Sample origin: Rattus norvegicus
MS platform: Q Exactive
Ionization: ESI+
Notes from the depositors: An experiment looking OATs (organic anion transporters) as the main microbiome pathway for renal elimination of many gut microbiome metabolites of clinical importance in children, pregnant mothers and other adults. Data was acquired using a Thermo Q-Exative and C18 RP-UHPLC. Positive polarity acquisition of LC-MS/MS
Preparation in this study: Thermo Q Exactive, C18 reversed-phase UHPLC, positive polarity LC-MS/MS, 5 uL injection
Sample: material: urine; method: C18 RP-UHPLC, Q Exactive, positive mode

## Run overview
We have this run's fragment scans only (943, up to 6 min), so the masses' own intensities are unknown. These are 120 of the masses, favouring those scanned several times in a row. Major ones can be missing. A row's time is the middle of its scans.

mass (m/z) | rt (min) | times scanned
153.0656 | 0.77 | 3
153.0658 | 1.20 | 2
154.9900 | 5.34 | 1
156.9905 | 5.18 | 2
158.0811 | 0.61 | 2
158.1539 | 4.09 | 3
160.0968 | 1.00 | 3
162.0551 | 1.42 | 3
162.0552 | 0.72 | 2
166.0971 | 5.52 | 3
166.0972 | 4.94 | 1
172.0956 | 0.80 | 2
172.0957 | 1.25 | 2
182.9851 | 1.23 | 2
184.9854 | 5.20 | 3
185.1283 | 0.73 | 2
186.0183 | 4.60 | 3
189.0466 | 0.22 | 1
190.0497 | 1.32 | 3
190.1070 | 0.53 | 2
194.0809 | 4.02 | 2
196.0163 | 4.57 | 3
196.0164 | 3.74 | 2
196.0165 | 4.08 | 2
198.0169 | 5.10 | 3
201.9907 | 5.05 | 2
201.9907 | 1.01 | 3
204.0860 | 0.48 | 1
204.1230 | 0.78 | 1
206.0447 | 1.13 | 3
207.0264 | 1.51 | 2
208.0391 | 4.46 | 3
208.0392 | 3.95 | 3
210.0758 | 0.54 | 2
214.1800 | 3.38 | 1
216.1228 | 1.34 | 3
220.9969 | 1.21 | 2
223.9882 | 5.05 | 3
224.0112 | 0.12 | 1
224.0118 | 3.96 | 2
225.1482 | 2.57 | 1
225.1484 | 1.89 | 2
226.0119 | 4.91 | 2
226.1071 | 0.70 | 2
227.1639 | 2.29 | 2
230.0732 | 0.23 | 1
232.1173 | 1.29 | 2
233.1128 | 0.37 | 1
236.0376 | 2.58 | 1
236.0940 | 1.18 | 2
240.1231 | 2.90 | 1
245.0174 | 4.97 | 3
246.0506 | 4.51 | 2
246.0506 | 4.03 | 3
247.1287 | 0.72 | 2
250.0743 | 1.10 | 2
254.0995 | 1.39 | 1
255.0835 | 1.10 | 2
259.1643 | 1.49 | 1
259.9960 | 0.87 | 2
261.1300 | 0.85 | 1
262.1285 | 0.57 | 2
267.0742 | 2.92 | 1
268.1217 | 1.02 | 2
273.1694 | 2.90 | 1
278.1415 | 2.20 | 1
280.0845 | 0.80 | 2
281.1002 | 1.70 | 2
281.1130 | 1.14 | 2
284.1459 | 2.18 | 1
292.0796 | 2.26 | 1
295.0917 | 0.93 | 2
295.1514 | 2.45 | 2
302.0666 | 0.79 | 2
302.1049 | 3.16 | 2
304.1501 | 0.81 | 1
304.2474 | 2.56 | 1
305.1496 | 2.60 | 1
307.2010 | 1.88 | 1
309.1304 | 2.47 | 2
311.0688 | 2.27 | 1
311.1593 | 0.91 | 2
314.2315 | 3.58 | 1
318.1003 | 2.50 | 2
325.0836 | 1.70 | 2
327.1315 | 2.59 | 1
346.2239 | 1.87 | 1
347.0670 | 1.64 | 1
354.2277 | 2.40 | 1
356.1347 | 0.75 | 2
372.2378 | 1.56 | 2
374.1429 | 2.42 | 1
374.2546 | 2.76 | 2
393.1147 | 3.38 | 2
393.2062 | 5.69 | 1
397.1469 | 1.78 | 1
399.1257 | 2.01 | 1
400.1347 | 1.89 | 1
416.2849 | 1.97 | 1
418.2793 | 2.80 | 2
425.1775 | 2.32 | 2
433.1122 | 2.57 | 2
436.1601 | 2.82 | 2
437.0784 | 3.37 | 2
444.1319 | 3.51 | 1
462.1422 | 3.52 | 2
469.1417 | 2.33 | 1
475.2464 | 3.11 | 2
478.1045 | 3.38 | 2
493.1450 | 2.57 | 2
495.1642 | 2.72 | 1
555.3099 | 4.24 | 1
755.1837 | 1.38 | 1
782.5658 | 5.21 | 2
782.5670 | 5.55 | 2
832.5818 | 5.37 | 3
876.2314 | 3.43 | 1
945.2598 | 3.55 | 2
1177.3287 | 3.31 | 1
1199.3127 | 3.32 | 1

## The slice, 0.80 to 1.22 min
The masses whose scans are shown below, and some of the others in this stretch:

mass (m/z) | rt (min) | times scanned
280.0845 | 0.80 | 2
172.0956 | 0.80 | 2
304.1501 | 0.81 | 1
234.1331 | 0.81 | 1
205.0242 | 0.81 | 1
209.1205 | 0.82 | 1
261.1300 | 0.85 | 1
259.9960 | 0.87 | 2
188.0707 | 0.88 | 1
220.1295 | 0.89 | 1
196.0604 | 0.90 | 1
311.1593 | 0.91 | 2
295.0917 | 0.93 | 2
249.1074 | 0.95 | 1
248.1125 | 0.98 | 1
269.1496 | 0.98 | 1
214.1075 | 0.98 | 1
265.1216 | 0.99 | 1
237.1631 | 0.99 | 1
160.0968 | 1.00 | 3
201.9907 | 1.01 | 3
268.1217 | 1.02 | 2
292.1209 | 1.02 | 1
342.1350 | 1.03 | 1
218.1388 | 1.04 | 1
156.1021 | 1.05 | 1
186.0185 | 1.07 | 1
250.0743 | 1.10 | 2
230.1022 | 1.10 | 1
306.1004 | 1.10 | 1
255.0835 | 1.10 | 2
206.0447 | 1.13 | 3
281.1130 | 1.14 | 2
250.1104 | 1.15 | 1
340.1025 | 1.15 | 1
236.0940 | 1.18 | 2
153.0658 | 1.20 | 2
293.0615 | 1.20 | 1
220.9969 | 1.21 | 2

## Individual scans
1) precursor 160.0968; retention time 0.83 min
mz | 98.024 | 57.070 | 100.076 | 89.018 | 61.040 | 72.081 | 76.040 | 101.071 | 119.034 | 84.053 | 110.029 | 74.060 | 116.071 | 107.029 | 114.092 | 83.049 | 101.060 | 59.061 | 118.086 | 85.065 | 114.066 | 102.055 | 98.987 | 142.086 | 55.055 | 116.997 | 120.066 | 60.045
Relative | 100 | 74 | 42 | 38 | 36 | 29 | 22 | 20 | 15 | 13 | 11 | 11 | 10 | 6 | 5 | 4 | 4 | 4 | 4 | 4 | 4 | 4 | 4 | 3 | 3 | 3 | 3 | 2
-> Likely formula C7H13NO3 ([M+H]+, ion C7H14NO3+). Confidence 0.99.
Annotated peaks:
  57.070 = C4H9+
  72.081 = C4H10N+
  74.060 = C3H8NO+
  76.040 = C2H6NO2+
  83.049 = C5H7O+
  98.024 = C4H4NO2+
  100.076 = C5H10NO+
  101.060 = C5H9O2+
  114.092 = C6H12NO+
  116.071 = C5H10NO2+

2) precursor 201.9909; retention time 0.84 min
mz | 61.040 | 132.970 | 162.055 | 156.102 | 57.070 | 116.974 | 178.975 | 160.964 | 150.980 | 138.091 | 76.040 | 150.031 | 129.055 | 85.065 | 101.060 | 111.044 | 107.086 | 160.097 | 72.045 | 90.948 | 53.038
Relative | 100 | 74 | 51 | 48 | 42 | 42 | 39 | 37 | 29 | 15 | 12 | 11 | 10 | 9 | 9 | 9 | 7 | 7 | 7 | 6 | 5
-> Reads as inorganic or metal-containing ion. This scan alone may not settle the call. Confidence 0.78.

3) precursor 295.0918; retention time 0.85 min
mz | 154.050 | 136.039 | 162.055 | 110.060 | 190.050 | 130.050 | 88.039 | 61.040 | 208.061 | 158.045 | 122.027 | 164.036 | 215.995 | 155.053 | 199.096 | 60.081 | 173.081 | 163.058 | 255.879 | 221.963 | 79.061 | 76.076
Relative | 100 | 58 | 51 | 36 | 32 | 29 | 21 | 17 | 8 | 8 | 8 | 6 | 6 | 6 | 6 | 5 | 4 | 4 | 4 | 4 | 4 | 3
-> Likely formula C13H14N2O6 ([M+H]+, ion C13H15N2O6+). Confidence 0.80.
Annotated peaks:
  60.081 = C3H10N+
  88.039 = C3H6NO2+
  110.060 = C6H8NO+
  130.050 = C5H8NO3+
  136.039 = C7H6NO2+
  154.050 = C7H8NO3+
  158.045 = C6H8NO4+
  162.055 = C9H8NO2+
  190.050 = C10H8NO3+
  199.096 = C10H15O4+
  208.061 = C10H10NO4+

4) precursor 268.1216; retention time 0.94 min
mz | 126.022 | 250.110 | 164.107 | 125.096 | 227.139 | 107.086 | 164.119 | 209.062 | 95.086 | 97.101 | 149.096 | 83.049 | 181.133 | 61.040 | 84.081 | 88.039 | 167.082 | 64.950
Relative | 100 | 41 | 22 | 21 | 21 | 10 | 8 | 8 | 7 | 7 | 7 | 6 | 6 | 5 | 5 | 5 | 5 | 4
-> Likely formula C10H21NO5S ([M+H]+, ion C10H22NO5S+). Confidence 0.93.
Annotated peaks:
  83.049 = C5H7O+
  84.081 = C5H10N+
  88.039 = C3H6NO2+
  95.086 = C7H11+
  97.101 = C7H13+
  107.086 = C8H11+
  125.096 = C8H13O+
  126.022 = C2H8NO3S+
  164.107 = C10H14NO+
  250.110 = C10H20NO4S+

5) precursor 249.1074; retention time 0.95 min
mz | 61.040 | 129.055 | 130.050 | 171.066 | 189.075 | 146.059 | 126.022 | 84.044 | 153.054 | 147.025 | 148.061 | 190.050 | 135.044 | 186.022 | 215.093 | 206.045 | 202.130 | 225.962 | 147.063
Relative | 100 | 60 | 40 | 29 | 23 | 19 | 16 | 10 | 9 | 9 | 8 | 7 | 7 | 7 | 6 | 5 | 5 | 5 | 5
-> Likely formula C9H16N2O6 ([M+H]+, ion C9H17N2O6+). Confidence 0.71.
Annotated peaks:
  84.044 = C4H6NO+
  129.055 = C6H9O3+
  130.050 = C5H8NO3+
  135.044 = C8H7O2+
  148.061 = C5H10NO4+
  153.054 = C8H9O3+
  171.066 = C8H11O4+
  189.075 = C8H13O5+

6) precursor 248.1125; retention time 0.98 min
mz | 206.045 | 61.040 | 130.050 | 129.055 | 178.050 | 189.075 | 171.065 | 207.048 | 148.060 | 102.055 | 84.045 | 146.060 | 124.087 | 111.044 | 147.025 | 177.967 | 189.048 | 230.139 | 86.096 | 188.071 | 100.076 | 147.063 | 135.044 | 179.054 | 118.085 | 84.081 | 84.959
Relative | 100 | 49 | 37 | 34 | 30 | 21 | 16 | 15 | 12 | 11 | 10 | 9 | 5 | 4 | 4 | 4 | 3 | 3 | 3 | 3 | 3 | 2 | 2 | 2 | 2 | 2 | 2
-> Tentative composition C10H18NO6+. Confidence 0.57.
Chance of each structure for C10H17NO6 [M+H]+:
  2-[(2-methylpropan-2-yl)oxycarbonylamino]pentanedioic acid, CC(C)(C)OC(=O)NC(CCC(=O)O)C(=O)O (10%)
  O=C(O)CCC(NC(=O)CCCCO)C(=O)O (in silico) (4%)
  2-(4-methoxybutanoylamino)pentanedioic acid, COCCCC(=O)NC(CCC(=O)O)C(=O)O (3%)
  something else (83%)
Annotated peaks:
  84.045 = C4H6NO+
  102.055 = C4H8NO2+
  111.044 = C6H7O2+
  129.055 = C6H9O3+
  130.050 = C5H8NO3+
  146.060 = C9H8NO+
  148.060 = C5H10NO4+
  171.065 = C8H11O4+
  178.050 = C9H8NO3+
  189.075 = C8H13O5+

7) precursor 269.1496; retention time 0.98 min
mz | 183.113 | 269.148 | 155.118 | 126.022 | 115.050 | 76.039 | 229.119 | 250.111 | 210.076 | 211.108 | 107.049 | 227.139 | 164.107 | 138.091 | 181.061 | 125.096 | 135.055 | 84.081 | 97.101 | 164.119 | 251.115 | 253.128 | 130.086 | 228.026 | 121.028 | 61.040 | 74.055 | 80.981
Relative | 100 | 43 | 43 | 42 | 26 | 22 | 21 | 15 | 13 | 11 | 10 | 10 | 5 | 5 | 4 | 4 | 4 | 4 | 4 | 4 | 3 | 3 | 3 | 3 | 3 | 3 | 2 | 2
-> Tentative composition C13H21N2O4+. This scan alone may not settle the call. Confidence 0.68.
Chance of each structure for C13H20N2O4 [M+H]+:
  CC(=O)NC(CCCCNCc1ccco1)C(=O)O (22%)
  something else (78%)
Annotated peaks:
  76.039 = C2H6NO2+
  107.049 = C7H7O+
  115.050 = C4H7N2O2+
  125.096 = C8H13O+
  135.055 = C7H7N2O+
  138.091 = C8H12NO+
  155.118 = C8H15N2O+
  164.107 = C10H14NO+
  181.061 = C8H9N2O3+
  183.113 = C9H15N2O2+
  210.076 = C10H12NO4+
  211.108 = C10H15N2O3+
  227.139 = C11H19N2O3+
  229.119 = C10H17N2O4+
  269.148 = C13H21N2O4+ precursor

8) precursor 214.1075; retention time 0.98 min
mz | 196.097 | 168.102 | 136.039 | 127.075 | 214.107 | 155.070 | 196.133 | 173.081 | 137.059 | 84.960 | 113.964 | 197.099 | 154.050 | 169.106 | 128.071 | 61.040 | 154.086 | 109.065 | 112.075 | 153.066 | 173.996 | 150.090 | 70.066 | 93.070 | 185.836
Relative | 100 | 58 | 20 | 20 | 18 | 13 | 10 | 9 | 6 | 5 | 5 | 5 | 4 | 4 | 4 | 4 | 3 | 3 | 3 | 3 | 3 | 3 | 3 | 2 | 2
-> The ion is C10H16NO4+. Confidence 1.00.
Annotated peaks:
  127.075 = C7H11O2+
  128.071 = C6H10NO2+
  136.039 = C7H6NO2+
  137.059 = C8H9O2+
  154.050 = C7H8NO3+
  155.070 = C8H11O3+
  168.102 = C9H14NO2+
  173.081 = C8H13O4+
  196.097 = C10H14NO3+
  214.107 = C10H16NO4+ precursor

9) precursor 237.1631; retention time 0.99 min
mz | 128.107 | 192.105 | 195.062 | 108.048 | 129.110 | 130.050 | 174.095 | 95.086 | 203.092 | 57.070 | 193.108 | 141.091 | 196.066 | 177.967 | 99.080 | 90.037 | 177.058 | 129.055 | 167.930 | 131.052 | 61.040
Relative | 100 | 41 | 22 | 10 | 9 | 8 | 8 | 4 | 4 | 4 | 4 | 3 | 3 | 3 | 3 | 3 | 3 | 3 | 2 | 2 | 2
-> Losses from the precursor: C2H7N to 192.105. Formula candidates: C10H25N2O2S+, score 0.34. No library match.

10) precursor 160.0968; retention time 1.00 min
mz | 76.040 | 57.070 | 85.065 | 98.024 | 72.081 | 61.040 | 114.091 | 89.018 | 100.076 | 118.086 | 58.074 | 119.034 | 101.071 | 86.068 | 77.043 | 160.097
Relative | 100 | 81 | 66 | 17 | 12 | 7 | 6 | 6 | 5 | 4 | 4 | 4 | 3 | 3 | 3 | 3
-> The ion is C7H14NO3+. Confidence 1.00.
Annotated peaks:
  57.070 = C4H9+
  72.081 = C4H10N+
  76.040 = C2H6NO2+
  85.065 = C5H9O+
  98.024 = C4H4NO2+
  100.076 = C5H10NO+
  114.091 = C6H12NO+
  118.086 = C5H12NO2+
  160.097 = C7H14NO3+ precursor

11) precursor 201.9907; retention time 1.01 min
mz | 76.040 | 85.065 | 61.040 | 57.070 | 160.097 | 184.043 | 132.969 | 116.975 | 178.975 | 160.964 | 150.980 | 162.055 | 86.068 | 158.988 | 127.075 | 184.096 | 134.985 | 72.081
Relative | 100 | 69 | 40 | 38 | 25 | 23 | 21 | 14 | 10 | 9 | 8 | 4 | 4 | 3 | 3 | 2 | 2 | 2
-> Reads as inorganic or metal-containing ion. This scan alone may not settle the call. Confidence 0.78.

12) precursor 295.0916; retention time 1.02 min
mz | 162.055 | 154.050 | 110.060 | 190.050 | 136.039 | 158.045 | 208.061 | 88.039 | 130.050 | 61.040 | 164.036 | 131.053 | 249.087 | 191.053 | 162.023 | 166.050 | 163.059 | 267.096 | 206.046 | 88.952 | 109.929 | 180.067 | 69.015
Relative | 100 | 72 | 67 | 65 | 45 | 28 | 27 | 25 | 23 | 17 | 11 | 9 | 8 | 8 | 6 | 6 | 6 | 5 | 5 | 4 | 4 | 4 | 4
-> Likely formula C13H14N2O6 ([M+H]+, ion C13H15N2O6+). Confidence 0.81.
Annotated peaks:
  88.039 = C3H6NO2+
  110.060 = C6H8NO+
  130.050 = C5H8NO3+
  136.039 = C7H6NO2+
  154.050 = C7H8NO3+
  158.045 = C6H8NO4+
  162.055 = C9H8NO2+
  166.050 = C8H8NO3+
  190.050 = C10H8NO3+
  208.061 = C10H10NO4+
  249.087 = C12H13N2O4+
  267.096 = C12H15N2O5+

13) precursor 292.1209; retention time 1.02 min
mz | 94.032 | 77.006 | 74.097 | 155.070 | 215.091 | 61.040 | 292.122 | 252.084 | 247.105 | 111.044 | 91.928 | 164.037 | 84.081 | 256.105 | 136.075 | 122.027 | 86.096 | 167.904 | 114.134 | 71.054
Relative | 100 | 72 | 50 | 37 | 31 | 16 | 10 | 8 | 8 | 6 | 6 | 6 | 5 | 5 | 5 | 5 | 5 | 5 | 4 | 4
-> Formula candidates: C12H22NO5S+, score 0.83. Top candidate: [M+H]+ of C12H21NO5S. Under C12H22NO5S+: assigned ions: 215.091 C10H15O5+, 164.037 C5H10NO3S+, 155.070 C8H11O3+, 136.075 C8H10NO+, 122.027 C3H8NO2S+, 111.044 C6H7O2+, 94.032 C2H8NOS+, 86.096 C5H12N+, 84.081 C5H10N+, 77.006 C2H5OS+, 74.097 C4H12N+. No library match.

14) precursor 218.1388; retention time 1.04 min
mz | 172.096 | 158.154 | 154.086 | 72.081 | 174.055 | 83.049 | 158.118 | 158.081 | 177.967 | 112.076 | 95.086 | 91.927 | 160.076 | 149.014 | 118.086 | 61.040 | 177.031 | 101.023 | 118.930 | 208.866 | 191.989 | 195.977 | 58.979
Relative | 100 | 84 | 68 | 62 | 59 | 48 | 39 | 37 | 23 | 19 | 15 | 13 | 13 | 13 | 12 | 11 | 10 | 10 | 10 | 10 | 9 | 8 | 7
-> The ion is C10H20NO4+. Confidence 1.00.
Annotated peaks:
  72.081 = C4H10N+
  83.049 = C5H7O+
  95.086 = C7H11+
  101.023 = C4H5O3+
  112.076 = C6H10NO+
  118.086 = C5H12NO2+
  154.086 = C8H12NO2+
  158.081 = C7H12NO3+
  158.118 = C8H16NO2+
  172.096 = C8H14NO3+

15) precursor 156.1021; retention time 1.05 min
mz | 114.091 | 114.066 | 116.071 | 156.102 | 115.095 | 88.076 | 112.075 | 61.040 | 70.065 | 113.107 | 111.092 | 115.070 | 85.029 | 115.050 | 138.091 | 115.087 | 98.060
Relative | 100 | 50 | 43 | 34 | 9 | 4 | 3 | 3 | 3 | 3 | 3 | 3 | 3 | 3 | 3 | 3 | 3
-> Tentative composition C8H14NO2+. Confidence 0.78.
Annotated peaks:
  114.091 = C6H12NO+
  116.071 = C5H10NO2+
  156.102 = C8H14NO2+ precursor

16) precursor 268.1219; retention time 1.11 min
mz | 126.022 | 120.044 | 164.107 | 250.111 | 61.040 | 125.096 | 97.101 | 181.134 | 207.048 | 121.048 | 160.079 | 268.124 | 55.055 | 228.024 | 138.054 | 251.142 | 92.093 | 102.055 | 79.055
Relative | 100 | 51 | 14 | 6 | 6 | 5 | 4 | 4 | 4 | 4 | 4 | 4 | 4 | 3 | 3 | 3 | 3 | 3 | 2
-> Likely formula C10H21NO5S ([M+H]+, ion C10H22NO5S+). Confidence 0.90. Class: Fatty Acyls.
Annotated peaks:
  97.101 = C7H13+
  120.044 = C7H6NO+
  125.096 = C8H13O+
  126.022 = C2H8NO3S+
  164.107 = C10H14NO+
  250.111 = C10H20NO4S+
  268.124 = C10H22NO5S+ precursor

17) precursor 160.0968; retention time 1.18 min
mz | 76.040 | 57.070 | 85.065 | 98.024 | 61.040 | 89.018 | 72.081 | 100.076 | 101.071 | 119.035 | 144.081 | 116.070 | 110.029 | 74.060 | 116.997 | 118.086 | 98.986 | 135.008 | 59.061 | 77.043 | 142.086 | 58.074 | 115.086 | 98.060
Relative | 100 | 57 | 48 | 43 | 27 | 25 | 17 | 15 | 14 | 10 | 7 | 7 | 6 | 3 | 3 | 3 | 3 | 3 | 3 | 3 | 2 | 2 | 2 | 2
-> Likely formula C7H13NO3 ([M+H]+, ion C7H14NO3+). Confidence 0.90.
Chance of each structure for C7H13NO3 [M+H]+:
  Gly-C5:0, CCCCC(=O)NCC(=O)O (19%)
  Isovalerylglycine, CC(C)CC(=O)NCC(=O)O (8%)
  something else (73%)
Annotated peaks:
  57.070 = C4H9+
  72.081 = C4H10N+
  76.040 = C2H6NO2+
  85.065 = C5H9O+
  98.024 = C4H4NO2+
  100.076 = C5H10NO+
  116.070 = C5H10NO2+

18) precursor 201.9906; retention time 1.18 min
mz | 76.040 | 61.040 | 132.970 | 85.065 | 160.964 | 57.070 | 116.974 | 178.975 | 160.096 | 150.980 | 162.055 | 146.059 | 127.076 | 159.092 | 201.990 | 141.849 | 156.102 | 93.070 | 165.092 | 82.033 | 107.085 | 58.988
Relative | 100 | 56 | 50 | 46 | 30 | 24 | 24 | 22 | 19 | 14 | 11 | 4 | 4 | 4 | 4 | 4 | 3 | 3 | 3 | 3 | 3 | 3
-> Reads as inorganic or metal-containing ion. This scan alone may not settle the call. Confidence 0.78.

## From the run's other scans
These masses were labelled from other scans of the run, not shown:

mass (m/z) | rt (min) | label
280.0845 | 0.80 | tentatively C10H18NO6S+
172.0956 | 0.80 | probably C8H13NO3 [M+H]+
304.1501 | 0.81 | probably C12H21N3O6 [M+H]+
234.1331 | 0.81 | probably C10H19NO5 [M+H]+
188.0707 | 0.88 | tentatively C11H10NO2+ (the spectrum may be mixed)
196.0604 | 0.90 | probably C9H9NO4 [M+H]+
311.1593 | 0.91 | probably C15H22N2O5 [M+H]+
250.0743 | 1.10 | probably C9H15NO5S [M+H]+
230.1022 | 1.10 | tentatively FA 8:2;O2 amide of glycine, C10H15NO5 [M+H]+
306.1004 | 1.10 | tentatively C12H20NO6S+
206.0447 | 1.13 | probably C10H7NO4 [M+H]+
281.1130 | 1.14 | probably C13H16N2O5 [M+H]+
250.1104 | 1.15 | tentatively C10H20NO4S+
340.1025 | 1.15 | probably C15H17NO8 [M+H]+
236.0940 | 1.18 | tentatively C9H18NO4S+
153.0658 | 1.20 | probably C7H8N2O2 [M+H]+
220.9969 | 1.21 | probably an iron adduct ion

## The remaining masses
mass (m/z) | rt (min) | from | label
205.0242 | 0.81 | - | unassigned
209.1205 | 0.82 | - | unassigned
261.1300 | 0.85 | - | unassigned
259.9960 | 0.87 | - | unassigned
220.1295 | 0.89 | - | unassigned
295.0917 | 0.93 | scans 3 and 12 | probably C13H14N2O6 [M+H]+
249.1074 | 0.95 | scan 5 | probably C9H16N2O6 [M+H]+
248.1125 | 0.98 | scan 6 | tentatively C10H18NO6+
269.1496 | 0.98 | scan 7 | tentatively C13H21N2O4+
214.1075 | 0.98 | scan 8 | C10H16NO4+
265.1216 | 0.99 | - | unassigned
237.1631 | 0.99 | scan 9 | unassigned
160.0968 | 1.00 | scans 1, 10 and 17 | probably C7H13NO3 [M+H]+
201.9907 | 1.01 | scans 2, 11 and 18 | probably an inorganic or metal-containing ion
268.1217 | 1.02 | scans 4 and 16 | probably C10H21NO5S [M+H]+
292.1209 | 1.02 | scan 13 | unassigned
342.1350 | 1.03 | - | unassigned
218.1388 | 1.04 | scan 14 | C10H20NO4+
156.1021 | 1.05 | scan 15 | tentatively C8H14NO2+
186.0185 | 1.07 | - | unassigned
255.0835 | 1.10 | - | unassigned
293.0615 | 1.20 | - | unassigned